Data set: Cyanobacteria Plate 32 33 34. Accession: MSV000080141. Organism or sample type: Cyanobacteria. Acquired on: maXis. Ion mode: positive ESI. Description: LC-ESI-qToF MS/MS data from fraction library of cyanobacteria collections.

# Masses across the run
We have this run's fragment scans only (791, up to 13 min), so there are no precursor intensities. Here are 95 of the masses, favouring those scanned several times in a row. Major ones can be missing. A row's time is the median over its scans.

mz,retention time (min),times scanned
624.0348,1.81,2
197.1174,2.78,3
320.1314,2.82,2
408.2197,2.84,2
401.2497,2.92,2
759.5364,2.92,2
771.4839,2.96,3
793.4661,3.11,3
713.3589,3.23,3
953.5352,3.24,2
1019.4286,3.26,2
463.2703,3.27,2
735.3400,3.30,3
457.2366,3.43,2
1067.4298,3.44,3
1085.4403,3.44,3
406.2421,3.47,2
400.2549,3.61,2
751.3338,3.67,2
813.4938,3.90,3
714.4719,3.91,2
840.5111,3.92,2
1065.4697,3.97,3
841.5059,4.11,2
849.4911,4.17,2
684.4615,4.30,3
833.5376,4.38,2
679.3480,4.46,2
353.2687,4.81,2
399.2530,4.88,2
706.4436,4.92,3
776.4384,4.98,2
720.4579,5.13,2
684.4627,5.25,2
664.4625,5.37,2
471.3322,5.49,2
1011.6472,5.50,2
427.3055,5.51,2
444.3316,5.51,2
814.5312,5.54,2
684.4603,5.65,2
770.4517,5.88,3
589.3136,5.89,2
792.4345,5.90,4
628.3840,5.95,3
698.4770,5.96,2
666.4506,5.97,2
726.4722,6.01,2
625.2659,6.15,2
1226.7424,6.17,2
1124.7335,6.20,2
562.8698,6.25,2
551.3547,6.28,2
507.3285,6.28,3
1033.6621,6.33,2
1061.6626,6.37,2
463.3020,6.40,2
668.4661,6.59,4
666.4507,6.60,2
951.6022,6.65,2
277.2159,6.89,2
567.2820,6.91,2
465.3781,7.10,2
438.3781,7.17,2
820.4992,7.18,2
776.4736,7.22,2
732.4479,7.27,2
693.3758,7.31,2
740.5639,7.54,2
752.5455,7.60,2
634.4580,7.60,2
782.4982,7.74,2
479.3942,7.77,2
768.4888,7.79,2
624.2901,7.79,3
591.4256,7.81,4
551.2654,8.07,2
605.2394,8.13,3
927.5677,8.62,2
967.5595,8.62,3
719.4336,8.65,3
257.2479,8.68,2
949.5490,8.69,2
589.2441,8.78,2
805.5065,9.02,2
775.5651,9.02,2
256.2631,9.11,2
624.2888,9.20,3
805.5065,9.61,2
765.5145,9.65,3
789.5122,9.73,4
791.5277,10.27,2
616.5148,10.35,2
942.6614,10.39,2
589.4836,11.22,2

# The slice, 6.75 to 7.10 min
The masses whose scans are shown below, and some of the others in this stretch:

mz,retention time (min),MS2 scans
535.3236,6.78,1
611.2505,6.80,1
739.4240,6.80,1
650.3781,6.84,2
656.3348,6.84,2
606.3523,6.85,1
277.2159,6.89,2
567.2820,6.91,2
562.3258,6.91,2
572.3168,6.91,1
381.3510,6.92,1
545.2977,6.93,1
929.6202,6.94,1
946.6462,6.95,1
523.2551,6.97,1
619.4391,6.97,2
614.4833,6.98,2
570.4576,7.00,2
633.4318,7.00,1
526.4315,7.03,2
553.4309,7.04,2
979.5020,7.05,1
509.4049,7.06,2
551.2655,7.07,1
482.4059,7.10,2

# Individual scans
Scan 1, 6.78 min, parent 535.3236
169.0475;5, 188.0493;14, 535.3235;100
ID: Tentative composition C28H48NaO8+. A better scan would help confirm this.

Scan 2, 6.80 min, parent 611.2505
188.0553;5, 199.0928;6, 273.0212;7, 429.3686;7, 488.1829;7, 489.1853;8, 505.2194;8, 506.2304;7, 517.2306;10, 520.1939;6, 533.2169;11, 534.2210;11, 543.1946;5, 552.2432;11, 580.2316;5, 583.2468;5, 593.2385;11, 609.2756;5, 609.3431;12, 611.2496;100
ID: Tentative composition C34H35N4O7+. Estimated probability 0.73. Likely class: Tetrapyrroles and derivatives.
Possible structures for C34H34N4O7 [M+H]+ (probability):
- C=Cc1c(C)c2cc3[nH]c(cc4nc(cc5nc(cc1[nH]2)C(C(O)O)=C5CCC(=O)O)C(CCC(=O)O)=C4C)c(CO)c3C=C, p=17%
- C=CC1=C(CO)c2cc3[nH]c(cc4nc(cc5[nH]c(cc1n2)c(C)c5C=C)C(C(O)O)=C4CCC(=O)O)c(CCC(=O)O)c3C, p=12%
- none of these, p=71%
Annotated peaks:
- 188.0553: C7H10NO5+
- 199.0928: C5H15N2O6+
- 505.2194: C30H33O7+ (C4H2N4 lost)
- 517.2306: C30H33N2O6+ (C4H2N2O lost)
- 520.1939: C27H28N4O7+•
- 533.2169: C32H29N4O4+ (C2H6O3 lost)
- 534.2210: C29H32N3O7+ (C5H3N lost)
- 580.2316: C33H32N4O6+•
- 593.2385: C34H33N4O6+ (H2O lost)
- 611.2496: precursor

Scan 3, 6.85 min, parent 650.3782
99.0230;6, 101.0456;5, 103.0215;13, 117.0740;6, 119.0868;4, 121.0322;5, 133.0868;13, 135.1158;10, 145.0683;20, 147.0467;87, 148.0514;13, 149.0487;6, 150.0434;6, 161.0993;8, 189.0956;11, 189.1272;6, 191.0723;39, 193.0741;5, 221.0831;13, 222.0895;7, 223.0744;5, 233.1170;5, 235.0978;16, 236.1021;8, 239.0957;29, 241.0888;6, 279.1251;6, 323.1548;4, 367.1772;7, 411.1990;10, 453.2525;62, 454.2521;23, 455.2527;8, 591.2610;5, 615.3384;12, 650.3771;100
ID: Mass differences fit H2O + NH3 to 615.3384. Small ions: 133.0868 C6H13O3+.

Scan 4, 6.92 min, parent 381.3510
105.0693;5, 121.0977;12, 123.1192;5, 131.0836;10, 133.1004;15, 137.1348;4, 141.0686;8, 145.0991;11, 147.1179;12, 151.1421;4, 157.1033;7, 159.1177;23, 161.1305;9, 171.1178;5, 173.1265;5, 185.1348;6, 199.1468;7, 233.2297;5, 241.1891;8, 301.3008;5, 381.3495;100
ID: Small ions: 171.1178 C13H15+, 159.1177 C12H15+, 105.0693 C8H9+.

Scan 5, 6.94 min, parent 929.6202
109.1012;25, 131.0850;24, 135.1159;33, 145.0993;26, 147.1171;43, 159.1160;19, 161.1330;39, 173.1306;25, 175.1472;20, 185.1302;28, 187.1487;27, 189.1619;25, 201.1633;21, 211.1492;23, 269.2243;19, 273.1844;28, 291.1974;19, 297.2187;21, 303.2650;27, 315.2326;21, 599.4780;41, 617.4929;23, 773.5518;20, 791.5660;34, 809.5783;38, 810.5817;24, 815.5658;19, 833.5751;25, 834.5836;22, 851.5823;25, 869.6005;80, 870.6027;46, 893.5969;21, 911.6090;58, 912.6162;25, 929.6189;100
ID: Mass differences fit H2O to 911.6090, 2 H2O to 893.5969, C2H4O2 to 869.6005. Small ions: 161.1330 C12H17+, 147.1171 C11H15+, 131.0850 C10H11+, 109.1012 C8H13+.

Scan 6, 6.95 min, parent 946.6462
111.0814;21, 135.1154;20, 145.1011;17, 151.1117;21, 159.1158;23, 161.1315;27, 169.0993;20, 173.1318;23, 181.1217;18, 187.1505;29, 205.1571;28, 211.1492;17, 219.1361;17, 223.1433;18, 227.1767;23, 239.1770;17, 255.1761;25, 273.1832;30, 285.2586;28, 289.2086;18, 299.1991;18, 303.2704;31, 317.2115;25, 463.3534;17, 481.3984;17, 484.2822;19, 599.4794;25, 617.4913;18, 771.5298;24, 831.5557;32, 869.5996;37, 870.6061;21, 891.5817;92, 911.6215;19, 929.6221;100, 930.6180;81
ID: Mass differences fit NH3 to 929.6221. Small ions: 173.1318 C13H17+, 145.1011 C11H13+, 111.0814 C7H11O+.

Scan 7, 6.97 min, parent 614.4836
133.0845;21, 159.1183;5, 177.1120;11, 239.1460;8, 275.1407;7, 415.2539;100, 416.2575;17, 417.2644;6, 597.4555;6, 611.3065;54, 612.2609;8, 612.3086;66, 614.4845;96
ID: Tentative composition C31H68NO10+. A better scan would help confirm this.

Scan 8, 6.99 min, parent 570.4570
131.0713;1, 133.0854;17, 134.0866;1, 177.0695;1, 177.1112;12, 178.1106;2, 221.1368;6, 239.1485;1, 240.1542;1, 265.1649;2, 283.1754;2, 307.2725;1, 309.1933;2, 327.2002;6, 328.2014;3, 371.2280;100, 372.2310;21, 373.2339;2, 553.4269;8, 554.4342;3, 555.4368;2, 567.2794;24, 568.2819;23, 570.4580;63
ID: Tentative composition C29H64NO9+. Estimated probability 0.65.
Possible structures for C29H60O9 [M+NH4]+ (probability):
- CCCCCCCCCCCC(C)OCCOCCOCCOCCOCCOCCOCCOCCO, p=26%
- CCCCCCCCCCC(CC)OCCOCCOCCOCCOCCOCCOCCOCCO (in silico), p=3%
- none of these, p=71%
Annotated peaks:
- 133.0854: C6H13O3+
- 177.1112: C8H17O4+
- 221.1368: C10H21O5+
- 327.2002: C14H31O8+
- 371.2280: C16H35O9+ (C13H29N lost)
- 553.4269: C29H61O9+ (NH3 lost)
- 570.4580: precursor

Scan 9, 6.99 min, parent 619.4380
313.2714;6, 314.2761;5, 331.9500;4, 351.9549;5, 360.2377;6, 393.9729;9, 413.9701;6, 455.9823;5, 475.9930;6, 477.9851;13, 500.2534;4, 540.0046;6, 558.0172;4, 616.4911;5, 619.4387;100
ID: The ion is C31H64NaO10+. Another ion of the same compound would help confirm this.

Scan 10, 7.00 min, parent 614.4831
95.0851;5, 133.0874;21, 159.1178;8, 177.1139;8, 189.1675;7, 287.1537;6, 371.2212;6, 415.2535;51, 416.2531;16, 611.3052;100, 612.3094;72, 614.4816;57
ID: Tentative composition C31H68NO10+. A better scan would help confirm this.

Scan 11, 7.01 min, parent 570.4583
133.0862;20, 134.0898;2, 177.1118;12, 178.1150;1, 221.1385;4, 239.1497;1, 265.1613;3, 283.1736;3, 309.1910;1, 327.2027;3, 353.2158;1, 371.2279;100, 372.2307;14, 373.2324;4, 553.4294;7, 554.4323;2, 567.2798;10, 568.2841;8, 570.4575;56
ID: Tentative composition C29H64NO9+. Estimated probability 0.65.
Possible structures for C29H60O9 [M+NH4]+ (probability):
- CCCCCCCCCCCC(C)OCCOCCOCCOCCOCCOCCOCCOCCO, p=26%
- CCCCCCCCCCC(CC)OCCOCCOCCOCCOCCOCCOCCOCCO (in silico), p=3%
- none of these, p=71%
Annotated peaks:
- 133.0862: C6H13O3+
- 177.1118: C8H17O4+
- 371.2279: C16H35O9+ (C13H29N lost)
- 553.4294: C29H61O9+ (NH3 lost)
- 570.4575: precursor

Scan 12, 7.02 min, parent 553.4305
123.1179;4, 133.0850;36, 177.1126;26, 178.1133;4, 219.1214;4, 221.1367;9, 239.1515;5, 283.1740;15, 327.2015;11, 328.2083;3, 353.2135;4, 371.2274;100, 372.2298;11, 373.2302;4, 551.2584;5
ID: Tentative composition C29H61O9+. Estimated probability 0.69.
Possible structures for C29H60O9 [M+H]+ (probability):
- CCCCCCCCCCCC(C)OCCOCCOCCOCCOCCOCCOCCOCCO, p=22%
- none of these, p=78%
Annotated peaks:
- 133.0850: C6H13O3+
- 177.1126: C8H17O4+
- 221.1367: C10H21O5+
- 283.1740: C12H27O7+
- 327.2015: C14H31O8+
- 371.2274: C16H35O9+ (C13H26 lost)

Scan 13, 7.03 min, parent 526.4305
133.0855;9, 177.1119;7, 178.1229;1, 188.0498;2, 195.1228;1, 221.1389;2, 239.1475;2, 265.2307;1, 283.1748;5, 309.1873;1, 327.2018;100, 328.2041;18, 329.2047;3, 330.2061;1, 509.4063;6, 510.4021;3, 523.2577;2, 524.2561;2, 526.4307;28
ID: C27H60NO8+; most likely C27H56O8 as [M+NH4]+. No structure assigned. Estimated probability 0.78.
Possible structures for C27H56O8 [M+NH4]+ (probability):
- CCCCCCCCCCCC(C)OCCOCCOCCOCCOCCOCCOCCO (in silico), p=7%
- CCCCC(CCCC)(CCCC)OCCOCCOCCOCCOCCOCCOCCO, p=3%
- CCCCCCC(CCCCCC)OCCOCCOCCOCCOCCOCCOCCO (in silico), p=3%
- CCCCCCCCCCC(CC)OCCOCCOCCOCCOCCOCCOCCO (in silico), p=3%
- none of these, p=84%
Annotated peaks:
- 283.1748: C12H27O7+
- 327.2018: C14H31O8+ (C13H29N lost)
- 509.4063: C27H57O8+ (NH3 lost)
- 526.4307: precursor

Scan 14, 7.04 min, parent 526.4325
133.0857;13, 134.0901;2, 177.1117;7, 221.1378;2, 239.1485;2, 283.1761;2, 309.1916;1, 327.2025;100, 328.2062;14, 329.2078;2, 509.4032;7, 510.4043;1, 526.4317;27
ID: C27H60NO8+; most likely C27H56O8 as [M+NH4]+. No structure assigned. Estimated probability 0.78.
Possible structures for C27H56O8 [M+NH4]+ (probability):
- CCCCCCCCCCCC(C)OCCOCCOCCOCCOCCOCCOCCO (in silico), p=7%
- CCCCC(CCCC)(CCCC)OCCOCCOCCOCCOCCOCCOCCO, p=3%
- CCCCCCC(CCCCCC)OCCOCCOCCOCCOCCOCCOCCO (in silico), p=3%
- CCCCCCCCCCC(CC)OCCOCCOCCOCCOCCOCCOCCO (in silico), p=3%
- none of these, p=84%
Annotated peaks:
- 327.2025: C14H31O8+ (C13H29N lost)
- 509.4032: C27H57O8+ (NH3 lost)
- 526.4317: precursor

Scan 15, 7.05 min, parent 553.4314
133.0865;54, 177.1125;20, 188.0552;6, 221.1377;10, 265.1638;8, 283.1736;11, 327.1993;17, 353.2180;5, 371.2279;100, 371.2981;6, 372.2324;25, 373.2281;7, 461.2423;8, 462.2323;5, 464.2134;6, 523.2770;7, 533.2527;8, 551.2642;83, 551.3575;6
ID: Tentative composition C29H61O9+. Estimated probability 0.69.
Possible structures for C29H60O9 [M+H]+ (probability):
- CCCCCCCCCCCC(C)OCCOCCOCCOCCOCCOCCOCCOCCO, p=21%
- none of these, p=79%
Annotated peaks:
- 133.0865: C6H13O3+
- 177.1125: C8H17O4+
- 221.1377: C10H21O5+
- 265.1638: C12H25O6+
- 283.1736: C12H27O7+
- 327.1993: C14H31O8+
- 353.2180: C16H33O8+
- 371.2279: C16H35O9+ (C13H26 lost)

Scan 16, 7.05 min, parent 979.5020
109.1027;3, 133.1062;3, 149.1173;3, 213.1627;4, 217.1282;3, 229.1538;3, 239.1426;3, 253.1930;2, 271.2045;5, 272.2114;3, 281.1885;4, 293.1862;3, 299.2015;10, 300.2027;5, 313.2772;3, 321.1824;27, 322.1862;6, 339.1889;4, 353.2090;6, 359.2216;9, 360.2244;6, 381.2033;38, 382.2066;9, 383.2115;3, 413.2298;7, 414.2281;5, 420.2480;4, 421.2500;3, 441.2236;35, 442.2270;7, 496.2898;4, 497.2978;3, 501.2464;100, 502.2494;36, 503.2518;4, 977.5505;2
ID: The ion is C52H76NaO16+. Estimated probability 0.96.
Annotated peaks:
- 299.2015: C20H27O2+
- 321.1824: C20H26NaO2+
- 359.2216: C22H31O4+

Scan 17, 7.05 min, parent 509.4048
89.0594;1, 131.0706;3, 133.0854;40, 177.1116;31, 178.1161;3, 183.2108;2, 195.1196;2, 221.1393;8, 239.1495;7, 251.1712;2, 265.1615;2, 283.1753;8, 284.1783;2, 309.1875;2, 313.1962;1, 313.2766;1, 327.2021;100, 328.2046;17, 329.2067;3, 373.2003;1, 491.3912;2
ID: Elutes with scan 13, and the two masses fit one molecule, C27H56O8, as [M+NH4]+ there and [M+H]+ here. The ion is then C27H57O8+.
Possible structures for C27H56O8 [M+H]+ (probability):
- CCCCC(CCCC)(CCCC)OCCOCCOCCOCCOCCOCCOCCO, p=10%
- CCCCCCCCCCCC(C)OCCOCCOCCOCCOCCOCCOCCO (in silico), p=8%
- CCCCCCCC(CCCCC)OCCOCCOCCOCCOCCOCCOCCO, p=6%
- none of these, p=76%
Annotated peaks:
- 239.1495: C10H23O6+
- 283.1753: C12H27O7+
- 327.2021: C14H31O8+ (C13H26 lost)

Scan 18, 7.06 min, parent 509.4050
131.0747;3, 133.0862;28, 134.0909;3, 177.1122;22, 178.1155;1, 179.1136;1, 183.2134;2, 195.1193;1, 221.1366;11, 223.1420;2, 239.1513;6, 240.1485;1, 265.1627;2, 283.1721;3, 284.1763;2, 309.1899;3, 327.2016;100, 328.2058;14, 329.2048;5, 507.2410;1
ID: Comes out with scan 13, and the two masses fit one molecule, C27H56O8, as [M+NH4]+ there and [M+H]+ here. So this ion is probably C27H57O8+.
Annotated peaks:
- 327.2016: C14H31O8+ (C13H26 lost)

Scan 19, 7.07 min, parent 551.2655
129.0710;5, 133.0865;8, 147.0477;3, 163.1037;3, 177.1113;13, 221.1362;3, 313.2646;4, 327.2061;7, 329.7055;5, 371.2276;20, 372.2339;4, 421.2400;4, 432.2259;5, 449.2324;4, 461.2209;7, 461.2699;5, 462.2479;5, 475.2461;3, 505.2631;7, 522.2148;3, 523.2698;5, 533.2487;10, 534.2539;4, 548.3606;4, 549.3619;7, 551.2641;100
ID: Mass differences fit CO to 523.2698. Small ions: 133.0865 C6H13O3+. Possible markers: 133.0865 (polyethylene glycol unit).

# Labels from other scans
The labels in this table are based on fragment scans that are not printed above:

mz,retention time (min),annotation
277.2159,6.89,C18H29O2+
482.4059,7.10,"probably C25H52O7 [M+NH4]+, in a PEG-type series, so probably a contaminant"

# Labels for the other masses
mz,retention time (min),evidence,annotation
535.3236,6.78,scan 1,tentatively C28H48NaO8+
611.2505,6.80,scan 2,tentatively C34H35N4O7+
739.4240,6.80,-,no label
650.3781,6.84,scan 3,no label
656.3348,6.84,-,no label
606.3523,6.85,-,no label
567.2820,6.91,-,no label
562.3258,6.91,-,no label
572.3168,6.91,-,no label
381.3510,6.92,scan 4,no label
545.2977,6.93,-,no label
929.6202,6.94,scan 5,no label
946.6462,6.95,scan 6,no label
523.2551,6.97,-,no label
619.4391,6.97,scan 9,probably C31H64NaO10+
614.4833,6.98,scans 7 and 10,"tentatively C31H68NO10+, in a PEG-type series, so probably a contaminant"
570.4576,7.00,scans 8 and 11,"tentatively C29H64NO9+, in a PEG-type series, so probably a contaminant"
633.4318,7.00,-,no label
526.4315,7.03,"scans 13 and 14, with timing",probably [M+NH4]+ of the molecule that gives 509.4049 (C27H56O8)
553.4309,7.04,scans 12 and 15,tentatively C29H61O9+
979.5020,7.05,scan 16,C52H76NaO16+
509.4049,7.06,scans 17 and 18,probably C27H56O8 [M+H]+
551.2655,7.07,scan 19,no label

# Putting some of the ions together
- At 7.06 min, 2 masses probably come from one molecule, C27H56O8: 509.4049 [M+H]+ and 526.4315 [M+NH4]+.